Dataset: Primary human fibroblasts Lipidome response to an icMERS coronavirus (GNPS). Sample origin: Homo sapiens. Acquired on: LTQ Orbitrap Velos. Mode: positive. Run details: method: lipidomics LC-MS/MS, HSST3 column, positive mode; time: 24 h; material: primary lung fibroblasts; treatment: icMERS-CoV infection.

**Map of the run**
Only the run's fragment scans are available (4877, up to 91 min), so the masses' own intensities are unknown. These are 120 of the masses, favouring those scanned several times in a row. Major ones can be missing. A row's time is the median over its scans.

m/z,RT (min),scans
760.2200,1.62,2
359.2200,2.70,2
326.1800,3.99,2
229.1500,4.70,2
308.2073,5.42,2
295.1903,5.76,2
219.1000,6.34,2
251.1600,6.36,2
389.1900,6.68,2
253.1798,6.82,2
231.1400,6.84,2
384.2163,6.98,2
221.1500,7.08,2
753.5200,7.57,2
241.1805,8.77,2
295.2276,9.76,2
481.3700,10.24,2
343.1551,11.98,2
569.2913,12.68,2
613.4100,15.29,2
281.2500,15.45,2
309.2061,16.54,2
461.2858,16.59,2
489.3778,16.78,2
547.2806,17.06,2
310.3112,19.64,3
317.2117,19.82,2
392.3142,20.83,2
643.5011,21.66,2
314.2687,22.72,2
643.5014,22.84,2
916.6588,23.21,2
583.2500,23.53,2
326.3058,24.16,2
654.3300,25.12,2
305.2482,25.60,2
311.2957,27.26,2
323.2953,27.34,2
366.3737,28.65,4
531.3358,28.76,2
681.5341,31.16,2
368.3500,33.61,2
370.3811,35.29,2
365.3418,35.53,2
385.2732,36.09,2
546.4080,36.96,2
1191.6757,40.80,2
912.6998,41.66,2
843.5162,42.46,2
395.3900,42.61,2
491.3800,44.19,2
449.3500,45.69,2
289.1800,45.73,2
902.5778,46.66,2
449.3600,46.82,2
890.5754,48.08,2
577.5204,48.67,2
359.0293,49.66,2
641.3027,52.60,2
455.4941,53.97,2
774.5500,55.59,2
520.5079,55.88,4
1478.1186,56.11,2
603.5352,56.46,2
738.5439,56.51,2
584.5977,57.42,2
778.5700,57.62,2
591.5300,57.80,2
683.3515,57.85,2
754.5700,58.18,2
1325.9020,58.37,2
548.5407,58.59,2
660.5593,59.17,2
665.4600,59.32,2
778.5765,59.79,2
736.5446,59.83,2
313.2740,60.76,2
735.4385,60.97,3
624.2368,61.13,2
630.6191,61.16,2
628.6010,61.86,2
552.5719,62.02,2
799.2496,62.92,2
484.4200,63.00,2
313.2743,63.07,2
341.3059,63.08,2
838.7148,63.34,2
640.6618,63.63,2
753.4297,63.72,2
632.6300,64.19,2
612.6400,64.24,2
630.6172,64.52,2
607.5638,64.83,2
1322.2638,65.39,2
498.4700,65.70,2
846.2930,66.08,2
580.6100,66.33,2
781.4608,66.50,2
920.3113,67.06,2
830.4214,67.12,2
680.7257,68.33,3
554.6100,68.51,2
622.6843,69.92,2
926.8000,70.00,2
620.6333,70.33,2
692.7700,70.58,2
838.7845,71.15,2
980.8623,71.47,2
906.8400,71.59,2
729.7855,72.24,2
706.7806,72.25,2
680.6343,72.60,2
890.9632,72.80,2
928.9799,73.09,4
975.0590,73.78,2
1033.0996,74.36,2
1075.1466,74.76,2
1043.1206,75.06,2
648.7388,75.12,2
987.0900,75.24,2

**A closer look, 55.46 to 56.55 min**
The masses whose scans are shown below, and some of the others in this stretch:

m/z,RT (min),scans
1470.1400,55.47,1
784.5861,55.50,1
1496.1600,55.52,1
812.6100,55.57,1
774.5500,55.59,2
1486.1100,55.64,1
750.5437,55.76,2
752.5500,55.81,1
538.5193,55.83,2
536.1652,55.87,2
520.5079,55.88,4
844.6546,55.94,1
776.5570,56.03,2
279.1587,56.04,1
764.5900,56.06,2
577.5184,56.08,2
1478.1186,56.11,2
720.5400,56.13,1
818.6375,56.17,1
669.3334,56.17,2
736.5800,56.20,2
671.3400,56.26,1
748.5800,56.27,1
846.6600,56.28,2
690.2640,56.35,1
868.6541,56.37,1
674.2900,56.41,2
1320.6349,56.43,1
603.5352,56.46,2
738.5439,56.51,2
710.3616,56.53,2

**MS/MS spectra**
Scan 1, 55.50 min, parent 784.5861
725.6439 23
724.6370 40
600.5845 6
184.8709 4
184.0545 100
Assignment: Best ion formula, uncertain: C44H83NO8P+. This scan alone may not settle the call. Much of the strong signal is not assigned to this ion.

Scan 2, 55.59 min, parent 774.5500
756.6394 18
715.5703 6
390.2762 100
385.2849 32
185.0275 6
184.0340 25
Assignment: Ion formula C45H77NO7P+; adduct and structure open. Likely class: Glycerophospholipids. This scan alone may not settle the call.
Assigned peaks:
385.2849: C22H42O3P+
390.2762: C20H41NO4P+

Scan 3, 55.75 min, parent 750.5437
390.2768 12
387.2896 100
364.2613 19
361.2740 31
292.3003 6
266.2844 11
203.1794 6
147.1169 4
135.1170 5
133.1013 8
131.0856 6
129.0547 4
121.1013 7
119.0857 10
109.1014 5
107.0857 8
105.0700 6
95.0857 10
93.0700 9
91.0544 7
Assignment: Ion formula C43H77NO7P+; adduct and structure open. Likely class: Glycerophospholipids.
Assigned peaks:
91.0544: C7H7+
93.0700: C7H9+
95.0857: C7H11+
105.0700: C8H9+
107.0857: C8H11+
109.1014: C8H13+
119.0857: C9H11+
121.1013: C9H13+
129.0547: C6H9O3+
131.0856: C10H11+
133.1013: C10H13+
135.1170: C10H15+
147.1169: C11H15+
203.1794: C15H23+
266.2844: C18H36N+
292.3003: C20H38N+
361.2740: C23H37O3+
387.2896: C25H39O3+

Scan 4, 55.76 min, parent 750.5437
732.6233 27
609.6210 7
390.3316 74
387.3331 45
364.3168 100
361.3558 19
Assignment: Best ion formula, uncertain: C43H77NO7P+. This scan alone may not settle the call. Much of the strong signal is not assigned to this ion.

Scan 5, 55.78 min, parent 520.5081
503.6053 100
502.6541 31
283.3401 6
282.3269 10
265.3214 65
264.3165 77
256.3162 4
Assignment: Ion formula C34H66NO2+; adduct and structure open. This scan alone may not settle the call. Much of the strong signal is not assigned to this ion.

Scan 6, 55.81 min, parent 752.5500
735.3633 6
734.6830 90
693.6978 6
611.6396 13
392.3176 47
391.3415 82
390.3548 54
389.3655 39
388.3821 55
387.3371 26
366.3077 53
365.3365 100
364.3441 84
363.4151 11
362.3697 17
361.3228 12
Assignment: Best ion formula, uncertain: C43H77NO7P+. What was isolated is the M+2 isotope of that ion.

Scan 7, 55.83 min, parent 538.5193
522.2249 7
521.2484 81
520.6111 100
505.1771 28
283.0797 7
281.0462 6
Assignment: Best ion formula, uncertain: C34H68NO3+. Much of the strong signal is not assigned to this ion.

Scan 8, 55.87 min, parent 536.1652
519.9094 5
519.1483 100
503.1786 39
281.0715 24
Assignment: Reads as siloxane background ion. This scan alone may not settle the call.

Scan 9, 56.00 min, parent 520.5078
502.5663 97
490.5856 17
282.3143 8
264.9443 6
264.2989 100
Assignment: Ion formula C34H66NO2+; adduct and structure open. This scan alone may not settle the call. Much of the strong signal is not assigned to this ion.

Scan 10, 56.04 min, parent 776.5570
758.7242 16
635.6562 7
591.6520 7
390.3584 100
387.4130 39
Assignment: Tentatively the lipid PE 40:5 (C45H80NO8P, [M+H-H2O]+).
Assigned peaks:
390.3584: C22H48NO4+

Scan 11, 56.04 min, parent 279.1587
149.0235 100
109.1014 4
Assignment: [M+H]+ of C16H22O4; a weak lead is Dibutyl phthalate, CCCCOC(=O)c1ccccc1C(=O)OCCCC or something close to it. Likely class: Benzene and substituted derivatives.
Assigned peaks:
109.1014: C8H13+
149.0235: C8H5O3+

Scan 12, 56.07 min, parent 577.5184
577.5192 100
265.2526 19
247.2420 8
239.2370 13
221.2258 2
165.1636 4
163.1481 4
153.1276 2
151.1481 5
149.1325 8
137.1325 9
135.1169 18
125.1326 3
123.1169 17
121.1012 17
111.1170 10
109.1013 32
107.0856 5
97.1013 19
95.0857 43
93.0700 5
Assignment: Ion formula C37H69O4+; adduct and structure open.
Assigned peaks:
93.0700: C7H9+
95.0857: C7H11+
97.1013: C7H13+
107.0856: C8H11+
109.1013: C8H13+
111.1170: C8H15+
121.1012: C9H13+
123.1169: C9H15+
125.1326: C9H17+
135.1169: C10H15+
137.1325: C10H17+
149.1325: C11H17+
151.1481: C11H19+
153.1276: C10H17O+
163.1481: C12H19+
165.1636: C12H21+
221.2258: C16H29+
239.2370: C16H31O+
247.2420: C18H31+
265.2526: C18H33O+
577.5192: precursor

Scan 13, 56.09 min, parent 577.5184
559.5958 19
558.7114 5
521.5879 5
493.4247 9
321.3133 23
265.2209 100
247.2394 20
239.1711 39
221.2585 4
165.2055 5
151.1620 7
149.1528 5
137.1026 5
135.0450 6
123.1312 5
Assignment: Best ion formula, uncertain: C37H69O4+.

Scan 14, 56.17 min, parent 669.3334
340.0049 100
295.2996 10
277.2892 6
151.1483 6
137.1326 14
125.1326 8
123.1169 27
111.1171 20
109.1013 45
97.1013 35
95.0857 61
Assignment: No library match. No formula scored well. By mass alone: 151.1483 C11H19+, 137.1326 C10H17+, 125.1326 C9H17+, 123.1169 C9H15+, 111.1171 C8H15+, 109.1013 C8H13+, 97.1013 C7H13+, 95.0857 C7H11+.

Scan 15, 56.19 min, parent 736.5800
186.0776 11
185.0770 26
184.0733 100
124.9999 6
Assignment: Tentatively the lipid PC O-32:0;O (C40H82NO8P, [M+H]+).
Assigned peaks:
124.9999: C2H6O4P+
184.0733: C5H15NO4P+

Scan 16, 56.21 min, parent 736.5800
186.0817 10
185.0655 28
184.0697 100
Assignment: Best ion formula, uncertain: C40H83NO8P+. This scan alone may not settle the call.

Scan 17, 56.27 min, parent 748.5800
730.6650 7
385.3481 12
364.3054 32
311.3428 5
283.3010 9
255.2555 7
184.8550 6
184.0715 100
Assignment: Best ion formula, uncertain: C41H83NO8P+. This scan alone may not settle the call.

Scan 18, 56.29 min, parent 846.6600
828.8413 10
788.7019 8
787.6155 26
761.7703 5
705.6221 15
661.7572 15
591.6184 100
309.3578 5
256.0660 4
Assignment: Best ion formula, uncertain: C54H88NO6+. This scan alone may not settle the call.

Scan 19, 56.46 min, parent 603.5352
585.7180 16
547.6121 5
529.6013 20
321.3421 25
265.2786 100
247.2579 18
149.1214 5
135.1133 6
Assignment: Ion formula C39H71O4+; adduct and structure open. This scan alone may not settle the call. Much of the strong signal is not assigned to this ion.

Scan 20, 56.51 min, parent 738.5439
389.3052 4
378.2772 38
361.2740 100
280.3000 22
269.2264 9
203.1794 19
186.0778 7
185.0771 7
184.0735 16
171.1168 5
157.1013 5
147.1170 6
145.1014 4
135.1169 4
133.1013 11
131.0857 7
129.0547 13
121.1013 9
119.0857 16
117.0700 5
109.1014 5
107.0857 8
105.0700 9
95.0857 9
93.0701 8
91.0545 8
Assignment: Ion formula C42H77NO7P+; adduct and structure open. Likely class: Glycerophospholipids.
Assigned peaks:
91.0545: C7H7+
93.0701: C7H9+
95.0857: C7H11+
105.0700: C8H9+
107.0857: C8H11+
109.1014: C8H13+
117.0700: C9H9+
119.0857: C9H11+
121.1013: C9H13+
129.0547: C6H9O3+
131.0857: C10H11+
133.1013: C10H13+
135.1169: C10H15+
145.1014: C11H13+
147.1170: C11H15+
157.1013: C12H13+
171.1168: C13H15+
184.0735: C5H15NO4P+
203.1794: C15H23+
269.2264: C20H29+
280.3000: C19H38N+
361.2740: C23H37O3+
389.3052: C25H41O3+

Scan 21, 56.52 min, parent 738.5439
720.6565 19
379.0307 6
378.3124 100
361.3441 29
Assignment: Ion formula C42H77NO7P+; adduct and structure open. Likely class: Glycerophospholipids. This scan alone may not settle the call.
Assigned peaks:
361.3441: C25H45O+
378.3124: C20H45NO3P+

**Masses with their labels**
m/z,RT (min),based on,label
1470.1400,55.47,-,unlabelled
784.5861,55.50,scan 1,tentatively C44H83NO8P+ (the spectrum may be mixed)
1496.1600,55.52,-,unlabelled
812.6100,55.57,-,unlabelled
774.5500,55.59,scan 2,probably C45H77NO7P+
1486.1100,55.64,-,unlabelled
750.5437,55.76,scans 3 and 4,C43H77NO7P+
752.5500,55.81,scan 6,perhaps an isotope peak of C43H77NO7P+
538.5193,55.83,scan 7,tentatively C34H68NO3+ (the spectrum may be mixed)
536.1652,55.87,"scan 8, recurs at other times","probably a siloxane background ion (perhaps background, or a peak's tail)"
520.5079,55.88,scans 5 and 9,probably C34H66NO2+ (the spectrum may be mixed)
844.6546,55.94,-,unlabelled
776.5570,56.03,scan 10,"tentatively PE 40:5, C45H80NO8P [M+H-H2O]+"
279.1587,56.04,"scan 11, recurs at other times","tentatively Dibutyl phthalate or an isomer, C16H22O4 [M+H]+, usually a lab contaminant (perhaps background, or a peak's tail)"
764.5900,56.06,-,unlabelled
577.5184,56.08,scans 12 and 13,C37H69O4+
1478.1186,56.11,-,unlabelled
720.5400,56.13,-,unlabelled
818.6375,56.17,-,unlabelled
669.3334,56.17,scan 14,unlabelled
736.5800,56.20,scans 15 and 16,"tentatively PC O-32:0;O, C40H82NO8P [M+H]+"
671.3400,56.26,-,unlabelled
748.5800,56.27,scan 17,tentatively C41H83NO8P+
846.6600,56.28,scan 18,tentatively C54H88NO6+
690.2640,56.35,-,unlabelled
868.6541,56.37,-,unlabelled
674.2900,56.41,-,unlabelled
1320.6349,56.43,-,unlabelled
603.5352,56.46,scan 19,probably C39H71O4+ (the spectrum may be mixed)
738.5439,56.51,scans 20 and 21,C42H77NO7P+
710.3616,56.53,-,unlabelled